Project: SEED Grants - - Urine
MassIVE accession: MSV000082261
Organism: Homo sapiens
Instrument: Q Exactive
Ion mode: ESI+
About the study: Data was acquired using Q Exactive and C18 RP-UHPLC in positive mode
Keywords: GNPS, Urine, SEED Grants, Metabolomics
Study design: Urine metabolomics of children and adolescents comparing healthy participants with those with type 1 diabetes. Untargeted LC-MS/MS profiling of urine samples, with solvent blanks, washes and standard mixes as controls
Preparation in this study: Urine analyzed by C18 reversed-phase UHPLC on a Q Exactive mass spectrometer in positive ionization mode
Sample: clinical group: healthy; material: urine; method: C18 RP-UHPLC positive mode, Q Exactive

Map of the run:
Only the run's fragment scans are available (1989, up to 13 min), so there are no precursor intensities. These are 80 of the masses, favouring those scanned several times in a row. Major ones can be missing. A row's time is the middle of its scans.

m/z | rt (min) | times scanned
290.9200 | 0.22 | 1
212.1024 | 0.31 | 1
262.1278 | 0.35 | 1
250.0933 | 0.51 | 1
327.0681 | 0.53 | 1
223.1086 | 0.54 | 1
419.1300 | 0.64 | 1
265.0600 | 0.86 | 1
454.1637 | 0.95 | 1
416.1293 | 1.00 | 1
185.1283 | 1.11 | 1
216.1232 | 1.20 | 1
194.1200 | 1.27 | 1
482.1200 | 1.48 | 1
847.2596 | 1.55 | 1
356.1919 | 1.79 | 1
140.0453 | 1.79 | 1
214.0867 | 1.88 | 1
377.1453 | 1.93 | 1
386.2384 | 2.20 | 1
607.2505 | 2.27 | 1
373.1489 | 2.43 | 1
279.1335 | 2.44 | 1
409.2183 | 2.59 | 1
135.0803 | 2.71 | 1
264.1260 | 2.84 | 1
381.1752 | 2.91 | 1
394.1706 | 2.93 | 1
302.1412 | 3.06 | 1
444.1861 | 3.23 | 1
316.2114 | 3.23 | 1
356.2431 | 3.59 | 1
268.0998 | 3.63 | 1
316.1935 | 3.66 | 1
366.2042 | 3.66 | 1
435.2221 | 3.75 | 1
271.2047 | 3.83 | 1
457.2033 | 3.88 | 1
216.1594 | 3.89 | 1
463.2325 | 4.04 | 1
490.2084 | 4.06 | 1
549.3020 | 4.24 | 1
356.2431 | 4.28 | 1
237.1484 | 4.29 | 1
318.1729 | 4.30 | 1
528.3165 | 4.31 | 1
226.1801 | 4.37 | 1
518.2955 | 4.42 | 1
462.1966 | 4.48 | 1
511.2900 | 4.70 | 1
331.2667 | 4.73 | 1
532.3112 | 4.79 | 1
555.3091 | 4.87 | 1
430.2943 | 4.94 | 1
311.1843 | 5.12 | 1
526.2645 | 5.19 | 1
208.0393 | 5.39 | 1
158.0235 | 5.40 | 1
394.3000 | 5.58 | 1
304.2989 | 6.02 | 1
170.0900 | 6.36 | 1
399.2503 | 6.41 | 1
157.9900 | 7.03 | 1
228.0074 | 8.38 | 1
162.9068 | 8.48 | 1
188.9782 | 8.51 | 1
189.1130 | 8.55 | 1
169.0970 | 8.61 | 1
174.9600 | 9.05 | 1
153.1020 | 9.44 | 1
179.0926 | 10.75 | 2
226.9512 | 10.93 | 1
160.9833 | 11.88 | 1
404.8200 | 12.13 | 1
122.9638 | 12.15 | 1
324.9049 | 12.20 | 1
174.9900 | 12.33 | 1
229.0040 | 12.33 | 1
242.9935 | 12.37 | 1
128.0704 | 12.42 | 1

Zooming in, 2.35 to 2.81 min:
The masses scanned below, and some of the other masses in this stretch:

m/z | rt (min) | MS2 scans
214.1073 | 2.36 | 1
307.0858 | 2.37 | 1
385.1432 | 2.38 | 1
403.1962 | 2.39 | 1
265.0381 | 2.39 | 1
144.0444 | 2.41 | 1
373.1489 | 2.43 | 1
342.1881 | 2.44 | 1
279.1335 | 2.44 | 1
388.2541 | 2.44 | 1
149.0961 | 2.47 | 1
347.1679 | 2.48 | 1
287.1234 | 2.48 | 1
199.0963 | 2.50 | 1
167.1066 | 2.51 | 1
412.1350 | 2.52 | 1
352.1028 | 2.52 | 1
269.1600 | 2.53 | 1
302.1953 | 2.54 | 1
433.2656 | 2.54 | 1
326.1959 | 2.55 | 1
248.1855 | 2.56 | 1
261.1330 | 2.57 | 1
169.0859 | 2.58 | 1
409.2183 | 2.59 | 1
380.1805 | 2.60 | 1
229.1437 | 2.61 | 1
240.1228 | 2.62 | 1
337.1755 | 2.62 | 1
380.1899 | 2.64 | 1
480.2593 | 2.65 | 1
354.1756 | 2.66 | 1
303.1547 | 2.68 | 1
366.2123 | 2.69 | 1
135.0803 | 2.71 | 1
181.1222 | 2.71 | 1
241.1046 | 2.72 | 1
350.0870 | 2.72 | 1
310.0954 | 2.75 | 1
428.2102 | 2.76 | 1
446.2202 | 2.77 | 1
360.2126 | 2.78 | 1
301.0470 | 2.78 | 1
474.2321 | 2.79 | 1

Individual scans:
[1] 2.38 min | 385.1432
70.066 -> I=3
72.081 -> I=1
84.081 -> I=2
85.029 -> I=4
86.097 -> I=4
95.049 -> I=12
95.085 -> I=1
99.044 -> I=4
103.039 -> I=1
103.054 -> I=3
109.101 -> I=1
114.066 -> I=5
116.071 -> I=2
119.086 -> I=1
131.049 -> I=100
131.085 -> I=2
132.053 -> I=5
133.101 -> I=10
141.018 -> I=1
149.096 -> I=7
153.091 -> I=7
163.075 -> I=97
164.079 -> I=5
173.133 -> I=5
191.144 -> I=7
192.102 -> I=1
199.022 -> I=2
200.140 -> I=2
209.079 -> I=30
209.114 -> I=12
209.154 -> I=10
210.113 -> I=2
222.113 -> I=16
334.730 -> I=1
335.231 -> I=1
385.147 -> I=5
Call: Best ion formula, uncertain: C17H25N2O6S+. Confidence 0.71.
Fragment ions: m/z 222.113 C12H16NO3+ | m/z 209.154 C13H21O2+ | m/z 209.114 C7H17N2O5+ | m/z 191.144 C13H19O+ | m/z 173.133 C13H17+ | m/z 163.075 C10H11O2+ | m/z 153.091 C9H13O2+ | m/z 149.096 C10H13O+ | m/z 133.101 C10H13+ | m/z 131.049 C9H7O+ | m/z 99.044 C5H7O2+ | m/z 95.049 C6H7O+ | m/z 86.097 C5H12N+ | m/z 85.029 C4H5O2+

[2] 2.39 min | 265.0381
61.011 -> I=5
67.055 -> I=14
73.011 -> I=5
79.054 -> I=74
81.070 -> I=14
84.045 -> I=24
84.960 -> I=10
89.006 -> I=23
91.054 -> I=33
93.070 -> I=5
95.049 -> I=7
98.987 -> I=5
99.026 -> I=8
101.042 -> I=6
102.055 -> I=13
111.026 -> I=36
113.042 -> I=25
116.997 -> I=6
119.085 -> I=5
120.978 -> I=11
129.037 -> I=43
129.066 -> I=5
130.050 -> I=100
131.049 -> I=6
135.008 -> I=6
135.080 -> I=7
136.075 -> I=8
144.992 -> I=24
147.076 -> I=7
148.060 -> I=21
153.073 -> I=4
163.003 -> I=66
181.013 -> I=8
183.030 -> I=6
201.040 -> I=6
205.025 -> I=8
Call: Losses from the precursor: C6H8O6 to 89.006. Low-mass fragments fit 95.049 C6H7O+, 91.054 C7H7+, 84.045 C4H6NO+, 81.070 C6H9+, 79.054 C6H7+, 67.055 C5H7+. Commonly read as 91.054 (benzyl or tropylium), 84.045 (glutamate or glutamine fragment), though other structures fit.

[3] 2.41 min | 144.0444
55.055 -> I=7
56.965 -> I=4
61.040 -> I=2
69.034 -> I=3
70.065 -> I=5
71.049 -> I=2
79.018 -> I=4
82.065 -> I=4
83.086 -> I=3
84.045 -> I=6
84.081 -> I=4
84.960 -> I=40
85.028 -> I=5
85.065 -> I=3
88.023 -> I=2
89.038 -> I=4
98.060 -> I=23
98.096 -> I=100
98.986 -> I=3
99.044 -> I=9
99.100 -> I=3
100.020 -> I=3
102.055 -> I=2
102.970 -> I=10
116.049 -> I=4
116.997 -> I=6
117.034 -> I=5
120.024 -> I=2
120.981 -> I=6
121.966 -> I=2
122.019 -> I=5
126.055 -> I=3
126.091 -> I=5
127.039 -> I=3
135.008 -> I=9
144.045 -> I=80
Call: Best ion formula, uncertain: C9H6NO+. Another ion of the same compound would help confirm this.

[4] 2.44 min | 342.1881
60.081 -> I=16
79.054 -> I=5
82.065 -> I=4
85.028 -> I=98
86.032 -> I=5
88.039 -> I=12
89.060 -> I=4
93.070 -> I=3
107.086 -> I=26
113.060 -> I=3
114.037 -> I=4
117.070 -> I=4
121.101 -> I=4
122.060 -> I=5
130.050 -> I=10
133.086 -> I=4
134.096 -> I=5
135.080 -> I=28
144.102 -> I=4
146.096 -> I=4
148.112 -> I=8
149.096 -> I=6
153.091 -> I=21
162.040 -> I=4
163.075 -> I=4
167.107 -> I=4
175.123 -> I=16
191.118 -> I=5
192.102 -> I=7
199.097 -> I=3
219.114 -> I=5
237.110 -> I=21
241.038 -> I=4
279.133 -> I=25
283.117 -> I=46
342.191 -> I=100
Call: Low-mass fragments fit 149.096 C10H13O+, 148.112 C10H14N+, 135.080 C9H11O+, 130.050 C5H8NO3+, 122.060 C7H8NO+, 107.086 C8H11+, 88.039 C3H6NO2+, 85.028 C4H5O2+, 79.054 C6H7+, 60.081 C3H10N+. Commonly read as 85.028 (the acylcarnitine marker), though other structures fit.

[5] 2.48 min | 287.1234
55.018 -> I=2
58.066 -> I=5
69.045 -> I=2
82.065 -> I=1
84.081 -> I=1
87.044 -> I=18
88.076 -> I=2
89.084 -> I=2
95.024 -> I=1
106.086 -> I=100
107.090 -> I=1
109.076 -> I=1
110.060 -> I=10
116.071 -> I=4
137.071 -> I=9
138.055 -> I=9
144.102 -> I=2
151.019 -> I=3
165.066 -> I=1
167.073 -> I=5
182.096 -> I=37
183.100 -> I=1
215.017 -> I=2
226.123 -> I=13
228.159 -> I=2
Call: Low-mass fragments fit 138.055 C7H8NO2+, 137.071 C7H9N2O+, 110.060 C6H8NO+, 106.086 C4H12NO2+, 87.044 C4H7O2+.

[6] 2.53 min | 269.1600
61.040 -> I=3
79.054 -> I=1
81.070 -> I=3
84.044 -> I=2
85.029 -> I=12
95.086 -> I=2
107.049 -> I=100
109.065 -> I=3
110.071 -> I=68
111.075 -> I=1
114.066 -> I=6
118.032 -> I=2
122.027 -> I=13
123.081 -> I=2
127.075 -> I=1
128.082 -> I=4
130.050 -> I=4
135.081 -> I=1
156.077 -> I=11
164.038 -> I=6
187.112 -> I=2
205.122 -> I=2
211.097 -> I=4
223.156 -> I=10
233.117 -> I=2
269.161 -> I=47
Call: Likely formula C12H20N4O3 ([M+H]+, ion C12H21N4O3+). Confidence 0.88.
Fragment ions: m/z 269.161 C12H21N4O3+ precursor | m/z 223.156 C11H19N4O+ | m/z 156.077 C6H10N3O2+ | m/z 114.066 C4H8N3O+ | m/z 110.071 C5H8N3+ | m/z 107.049 C7H7O+ | m/z 85.029 C4H5O2+

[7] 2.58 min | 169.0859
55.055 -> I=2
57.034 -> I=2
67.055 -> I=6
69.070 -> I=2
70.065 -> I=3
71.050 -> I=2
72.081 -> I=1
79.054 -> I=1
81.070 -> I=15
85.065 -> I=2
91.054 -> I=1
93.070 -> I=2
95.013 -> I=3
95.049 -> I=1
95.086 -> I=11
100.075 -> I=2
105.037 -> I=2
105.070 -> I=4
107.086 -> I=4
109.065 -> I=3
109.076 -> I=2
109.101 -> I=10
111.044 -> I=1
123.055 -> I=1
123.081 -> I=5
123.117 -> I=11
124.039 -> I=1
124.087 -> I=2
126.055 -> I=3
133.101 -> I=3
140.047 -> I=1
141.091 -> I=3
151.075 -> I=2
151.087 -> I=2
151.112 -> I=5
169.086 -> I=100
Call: Losses from the precursor: CO to 141.091, CH2O2 to 123.081, CH2O2 + H2O to 105.070, C2H2O3 to 95.086. Low-mass fragments fit 141.091 C8H13O2+, 126.055 C6H8NO2+, 124.039 C6H6NO2+, 123.081 C8H11O+, 123.055 C6H7N2O+, 111.044 C6H7O2+, 109.101 C8H13+, 109.076 C6H9N2+, 109.065 C7H9O+, 107.086 C8H11+, 105.070 C8H9+, 95.086 C7H11+, 95.049 C6H7O+, 95.013 C5H3O2+, 93.070 C7H9+, 91.054 C7H7+, 85.065 C5H9O+, 81.070 C6H9+, 79.054 C6H7+, 71.050 C4H7O+, 69.070 C5H9+, 67.055 C5H7+, 57.034 C3H5O+, 55.055 C4H7+.

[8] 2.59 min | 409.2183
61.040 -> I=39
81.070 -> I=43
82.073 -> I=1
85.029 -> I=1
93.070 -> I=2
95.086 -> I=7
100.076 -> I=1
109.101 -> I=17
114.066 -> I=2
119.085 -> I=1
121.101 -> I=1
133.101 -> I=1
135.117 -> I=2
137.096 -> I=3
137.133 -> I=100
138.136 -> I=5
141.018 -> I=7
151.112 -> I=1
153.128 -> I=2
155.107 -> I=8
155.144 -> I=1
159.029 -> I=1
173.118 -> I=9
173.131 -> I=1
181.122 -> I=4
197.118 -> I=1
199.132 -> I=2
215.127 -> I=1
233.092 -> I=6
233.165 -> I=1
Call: Tentative formulas, best first: C17H33N2O9+, score 0.14. Low-mass fragments fit 155.107 C9H15O2+, 141.018 C6H5O4+, 137.133 C10H17+, 109.101 C8H13+, 95.086 C7H11+, 81.070 C6H9+.

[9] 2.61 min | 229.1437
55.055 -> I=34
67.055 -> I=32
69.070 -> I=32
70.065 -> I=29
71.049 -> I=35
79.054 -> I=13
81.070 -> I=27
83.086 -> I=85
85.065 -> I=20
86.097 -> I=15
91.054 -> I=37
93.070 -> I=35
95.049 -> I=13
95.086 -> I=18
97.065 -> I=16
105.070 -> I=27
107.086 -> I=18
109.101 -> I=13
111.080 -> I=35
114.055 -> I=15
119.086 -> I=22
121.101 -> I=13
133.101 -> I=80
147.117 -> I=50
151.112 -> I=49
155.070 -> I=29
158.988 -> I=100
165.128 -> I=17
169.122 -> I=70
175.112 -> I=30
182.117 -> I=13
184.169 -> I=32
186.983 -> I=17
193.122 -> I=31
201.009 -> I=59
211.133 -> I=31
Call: Losses from the precursor: H2O to 211.133, 2 H2O to 193.122, C2H4O2 to 169.122, C6H10O4 to 83.086. Low-mass fragments fit 169.122 C10H17O2+, 165.128 C11H17O+, 155.070 C8H11O3+, 151.112 C10H15O+, 121.101 C9H13+, 111.080 C7H11O+, 109.101 C8H13+, 107.086 C8H11+, 97.065 C6H9O+, 95.086 C7H11+, 95.049 C6H7O+, 93.070 C7H9+, 86.097 C5H12N+, 85.065 C5H9O+, 83.086 C6H11+, 81.070 C6H9+, 79.054 C6H7+, 71.049 C4H7O+, 70.065 C4H8N+, 69.070 C5H9+, 67.055 C5H7+, 55.055 C4H7+. Commonly read as 70.065 (proline immonium), though other structures fit.

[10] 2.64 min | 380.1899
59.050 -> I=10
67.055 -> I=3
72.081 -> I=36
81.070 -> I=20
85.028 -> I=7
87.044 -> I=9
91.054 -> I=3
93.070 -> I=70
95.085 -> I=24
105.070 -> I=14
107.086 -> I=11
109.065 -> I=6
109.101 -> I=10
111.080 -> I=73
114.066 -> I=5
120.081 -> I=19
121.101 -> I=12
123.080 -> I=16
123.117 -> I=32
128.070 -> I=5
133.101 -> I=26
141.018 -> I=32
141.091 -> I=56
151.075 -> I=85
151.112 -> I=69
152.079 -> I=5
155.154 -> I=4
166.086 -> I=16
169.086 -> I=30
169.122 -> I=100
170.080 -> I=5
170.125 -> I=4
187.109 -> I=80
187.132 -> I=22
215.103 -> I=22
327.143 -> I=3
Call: Best ion formula, uncertain: C16H30NO9+. A better scan would help confirm this. Confidence 0.81.
Fragment ions: m/z 187.132 C10H19O3+ | m/z 170.080 C8H12NO3+ | m/z 169.122 C10H17O2+ | m/z 169.086 C9H13O3+ | m/z 166.086 C9H12NO2+ | m/z 151.112 C10H15O+ | m/z 151.075 C9H11O2+ | m/z 141.091 C8H13O2+ | m/z 141.018 C6H5O4+ | m/z 133.101 C10H13+ | m/z 123.117 C9H15+ | m/z 123.080 C8H11O+ | m/z 121.101 C9H13+ | m/z 111.080 C7H11O+ | m/z 109.101 C8H13+ | m/z 109.065 C7H9O+ | m/z 107.086 C8H11+ | m/z 105.070 C8H9+ | m/z 95.085 C7H11+ | m/z 93.070 C7H9+ | m/z 87.044 C4H7O2+ | m/z 85.028 C4H5O2+ | m/z 81.070 C6H9+ | m/z 59.050 C3H7O+

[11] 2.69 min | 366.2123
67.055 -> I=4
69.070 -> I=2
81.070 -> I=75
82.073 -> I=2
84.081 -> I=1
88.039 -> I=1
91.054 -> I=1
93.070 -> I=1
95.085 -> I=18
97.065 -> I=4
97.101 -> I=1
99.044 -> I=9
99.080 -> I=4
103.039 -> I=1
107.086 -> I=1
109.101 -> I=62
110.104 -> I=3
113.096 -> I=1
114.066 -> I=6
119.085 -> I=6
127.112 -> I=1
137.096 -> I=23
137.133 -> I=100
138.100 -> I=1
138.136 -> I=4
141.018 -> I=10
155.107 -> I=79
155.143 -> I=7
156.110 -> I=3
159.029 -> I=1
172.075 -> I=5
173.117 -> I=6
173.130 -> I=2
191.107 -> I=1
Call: Likely formula C16H28O8 ([M+NH4]+, ion C16H32NO8+). Confidence 0.85.
Fragment ions: m/z 173.117 C9H17O3+ | m/z 172.075 C11H10NO+ | m/z 155.143 C10H19O+ | m/z 155.107 C9H15O2+ | m/z 141.018 C6H5O4+ | m/z 137.133 C10H17+ | m/z 137.096 C9H13O+ | m/z 119.085 C9H11+ | m/z 109.101 C8H13+ | m/z 99.044 C5H7O2+ | m/z 97.065 C6H9O+ | m/z 95.085 C7H11+ | m/z 81.070 C6H9+

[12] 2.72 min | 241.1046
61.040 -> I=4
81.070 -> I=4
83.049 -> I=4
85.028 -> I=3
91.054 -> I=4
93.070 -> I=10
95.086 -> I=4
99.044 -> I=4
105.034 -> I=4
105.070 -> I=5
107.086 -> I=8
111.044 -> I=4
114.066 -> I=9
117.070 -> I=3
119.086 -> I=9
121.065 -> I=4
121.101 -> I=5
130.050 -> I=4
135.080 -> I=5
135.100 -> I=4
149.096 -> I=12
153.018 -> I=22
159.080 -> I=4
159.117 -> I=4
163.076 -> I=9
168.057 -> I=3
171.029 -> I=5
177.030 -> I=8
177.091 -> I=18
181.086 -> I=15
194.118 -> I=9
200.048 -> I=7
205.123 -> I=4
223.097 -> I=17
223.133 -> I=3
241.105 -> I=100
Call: The ion is C10H18NaO5+. Another ion of the same compound would help confirm this.

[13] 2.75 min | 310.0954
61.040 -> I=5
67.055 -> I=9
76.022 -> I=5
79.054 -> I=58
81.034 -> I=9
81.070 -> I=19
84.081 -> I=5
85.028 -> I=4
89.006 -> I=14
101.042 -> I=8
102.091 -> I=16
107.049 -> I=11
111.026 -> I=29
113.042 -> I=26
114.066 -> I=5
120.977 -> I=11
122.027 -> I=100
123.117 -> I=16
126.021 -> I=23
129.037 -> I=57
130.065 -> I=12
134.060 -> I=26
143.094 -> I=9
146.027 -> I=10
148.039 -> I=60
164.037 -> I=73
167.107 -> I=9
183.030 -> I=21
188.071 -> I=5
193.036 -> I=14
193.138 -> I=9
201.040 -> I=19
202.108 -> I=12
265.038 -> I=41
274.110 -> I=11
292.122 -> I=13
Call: Tentative formulas, best first: C11H20NO7S+, score 0.52. If right, neutral C11H19NO7S, [M+H]+. Under C11H20NO7S+: fragments: 265.038 C9H13O7S+, 202.108 C9H16NO4+, 201.040 C8H9O6+, 167.107 C10H15O2+, 164.037 C5H10NO3S+, 148.039 C8H6NO2+, 146.027 C5H8NO2S+, 134.060 C8H8NO+, 130.065 C9H8N+, 129.037 C6H9OS+, 126.021 C2H8NO3S+, 123.117 C9H15+, 122.027 C3H8NO2S+, 113.042 C6H9S+, 111.026 C6H7S+, 107.049 C7H7O+, 102.091 C5H12NO+, 101.042 C5H9S+, 89.006 C3H5OS+, 85.028 C4H5O2+, 84.081 C5H10N+, 81.070 C6H9+, 81.034 C5H5O+, 79.054 C6H7+, 76.022 C2H6NS+, 67.055 C5H7+. Losses from the precursor: C2H7N to 265.038, C6H10O4 to 164.037.

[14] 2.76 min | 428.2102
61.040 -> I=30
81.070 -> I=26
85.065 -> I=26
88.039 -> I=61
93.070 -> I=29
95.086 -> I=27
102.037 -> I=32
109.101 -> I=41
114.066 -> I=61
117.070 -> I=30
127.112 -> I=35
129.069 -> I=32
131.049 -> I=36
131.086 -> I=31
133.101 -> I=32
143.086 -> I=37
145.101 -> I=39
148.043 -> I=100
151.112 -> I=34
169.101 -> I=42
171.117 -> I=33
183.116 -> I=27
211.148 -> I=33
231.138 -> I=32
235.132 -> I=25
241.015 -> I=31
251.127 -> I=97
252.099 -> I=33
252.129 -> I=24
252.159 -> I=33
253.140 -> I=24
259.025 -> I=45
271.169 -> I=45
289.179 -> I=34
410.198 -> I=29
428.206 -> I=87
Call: Tentative formulas, best first: C21H34NO6S+, score 0.54. Under C21H34NO6S+: fragment formulas: 410.198 C21H32NO5S+, 289.179 C18H25O3+, 271.169 C18H23O2+, 252.159 C14H22NO3+, 251.127 C14H19O4+, 235.132 C14H19O3+, 231.138 C15H19O2+, 211.148 C16H19+, 183.116 C14H15+, 171.117 C13H15+, 169.101 C13H13+, 151.112 C10H15O+, 148.043 C5H10NO2S+, 145.101 C11H13+, 143.086 C11H11+, 133.101 C10H13+, 131.086 C10H11+, 131.049 C9H7O+, 129.069 C10H9+, 127.112 C8H15O+, 117.070 C9H9+, 109.101 C8H13+, 102.037 C4H8NS+, 95.086 C7H11+, 93.070 C7H9+, 88.039 C3H6NO2+, 85.065 C5H9O+, 81.070 C6H9+.

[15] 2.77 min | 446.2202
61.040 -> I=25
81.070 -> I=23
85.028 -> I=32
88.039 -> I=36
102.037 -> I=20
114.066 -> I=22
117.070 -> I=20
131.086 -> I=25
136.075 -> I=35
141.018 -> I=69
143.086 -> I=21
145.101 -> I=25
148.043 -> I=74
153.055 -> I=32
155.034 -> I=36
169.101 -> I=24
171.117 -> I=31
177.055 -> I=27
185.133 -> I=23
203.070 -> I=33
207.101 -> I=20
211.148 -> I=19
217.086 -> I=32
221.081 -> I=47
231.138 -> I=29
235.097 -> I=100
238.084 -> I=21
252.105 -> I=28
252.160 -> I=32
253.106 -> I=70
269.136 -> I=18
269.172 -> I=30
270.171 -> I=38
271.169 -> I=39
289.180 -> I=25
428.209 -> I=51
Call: Tentative formulas, best first: C21H36NO7S+, score 0.90. Under C21H36NO7S+: peaks explained: 428.209 C21H34NO6S+, 289.180 C18H25O3+, 271.169 C18H23O2+, 270.171 C14H24NO4+, 269.136 C18H21S+, 253.106 C13H17O5+, 252.160 C14H22NO3+, 252.105 C13H18NO2S+, 235.097 C13H15O4+, 231.138 C15H19O2+, 221.081 C12H13O4+, 217.086 C13H13O3+, 211.148 C16H19+, 207.101 C12H15O3+, 203.070 C12H11O3+, 185.133 C14H17+, 177.055 C10H9O3+, 171.117 C13H15+, 169.101 C13H13+, 155.034 C7H7O4+, 153.055 C8H9O3+, 148.043 C5H10NO2S+, 145.101 C11H13+, 143.086 C11H11+, 141.018 C6H5O4+, 136.075 C8H10NO+, 131.086 C10H11+, 117.070 C9H9+, 102.037 C4H8NS+, 88.039 C3H6NO2+, 85.028 C4H5O2+, 81.070 C6H9+. Losses from the precursor: H2O to 428.209.

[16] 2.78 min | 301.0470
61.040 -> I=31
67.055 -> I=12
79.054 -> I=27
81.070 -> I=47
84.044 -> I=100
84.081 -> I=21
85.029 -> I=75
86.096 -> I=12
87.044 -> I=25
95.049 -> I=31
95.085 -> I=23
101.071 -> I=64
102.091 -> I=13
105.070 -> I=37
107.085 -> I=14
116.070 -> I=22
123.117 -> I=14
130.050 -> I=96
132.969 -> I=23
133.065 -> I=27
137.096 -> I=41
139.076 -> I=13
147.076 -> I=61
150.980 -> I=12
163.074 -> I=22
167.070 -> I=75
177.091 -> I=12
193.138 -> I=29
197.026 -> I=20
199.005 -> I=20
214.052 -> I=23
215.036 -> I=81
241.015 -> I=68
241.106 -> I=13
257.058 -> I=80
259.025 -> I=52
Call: Losses from the precursor: CO2 to 257.058. Low-mass fragments fit 147.076 C5H11N2O3+, 139.076 C8H11O2+, 130.050 C5H8NO3+, 116.070 C5H10NO2+, 107.085 C8H11+, 105.070 C8H9+, 101.071 C4H9N2O+, 95.085 C7H11+, 95.049 C6H7O+, 87.044 C4H7O2+, 86.096 C5H12N+, 85.029 C4H5O2+, 84.081 C5H10N+, 84.044 C4H6NO+, 81.070 C6H9+, 79.054 C6H7+, 67.055 C5H7+. Commonly read as 84.081 (lysine or pipecolate immonium), 84.044 (glutamate or glutamine fragment), though other structures fit.

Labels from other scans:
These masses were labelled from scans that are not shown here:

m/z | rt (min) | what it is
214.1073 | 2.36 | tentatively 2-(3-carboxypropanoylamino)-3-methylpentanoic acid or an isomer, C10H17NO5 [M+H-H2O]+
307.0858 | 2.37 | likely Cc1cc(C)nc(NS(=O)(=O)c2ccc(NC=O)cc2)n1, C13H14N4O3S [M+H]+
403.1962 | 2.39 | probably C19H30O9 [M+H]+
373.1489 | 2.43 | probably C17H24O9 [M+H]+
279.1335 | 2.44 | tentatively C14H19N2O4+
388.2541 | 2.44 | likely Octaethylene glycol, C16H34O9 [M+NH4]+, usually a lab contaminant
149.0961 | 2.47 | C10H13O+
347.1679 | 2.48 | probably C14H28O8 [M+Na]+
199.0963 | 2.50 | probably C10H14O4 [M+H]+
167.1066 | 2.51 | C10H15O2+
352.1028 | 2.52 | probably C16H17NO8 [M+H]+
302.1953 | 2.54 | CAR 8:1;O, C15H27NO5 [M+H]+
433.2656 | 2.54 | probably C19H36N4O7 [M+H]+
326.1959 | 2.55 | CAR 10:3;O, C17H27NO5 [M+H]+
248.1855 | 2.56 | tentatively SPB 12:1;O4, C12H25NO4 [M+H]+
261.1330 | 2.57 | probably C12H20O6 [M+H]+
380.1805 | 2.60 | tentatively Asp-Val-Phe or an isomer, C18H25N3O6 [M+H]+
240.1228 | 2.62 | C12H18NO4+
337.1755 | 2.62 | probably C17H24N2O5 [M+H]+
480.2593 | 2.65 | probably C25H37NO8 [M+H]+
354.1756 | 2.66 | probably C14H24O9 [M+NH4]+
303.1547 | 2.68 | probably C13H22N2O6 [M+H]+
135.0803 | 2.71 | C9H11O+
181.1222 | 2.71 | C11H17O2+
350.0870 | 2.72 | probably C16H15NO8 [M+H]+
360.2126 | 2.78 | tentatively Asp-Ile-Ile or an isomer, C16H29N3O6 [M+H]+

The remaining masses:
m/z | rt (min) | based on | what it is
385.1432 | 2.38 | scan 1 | tentatively C17H25N2O6S+
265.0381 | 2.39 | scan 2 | no label
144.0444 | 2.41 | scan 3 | tentatively C9H6NO+
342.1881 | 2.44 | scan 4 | no label
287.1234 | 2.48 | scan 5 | no label
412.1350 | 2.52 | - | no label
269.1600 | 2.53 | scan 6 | probably C12H20N4O3 [M+H]+
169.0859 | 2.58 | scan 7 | no label
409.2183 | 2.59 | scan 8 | no label
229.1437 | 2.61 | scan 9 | no label
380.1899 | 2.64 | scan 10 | tentatively C16H30NO9+
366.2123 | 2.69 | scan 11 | probably C16H28O8 [M+NH4]+
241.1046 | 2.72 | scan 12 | probably C10H18NaO5+
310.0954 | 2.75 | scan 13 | no label
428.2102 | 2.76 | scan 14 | no label
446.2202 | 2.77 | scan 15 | no label
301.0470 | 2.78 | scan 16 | no label
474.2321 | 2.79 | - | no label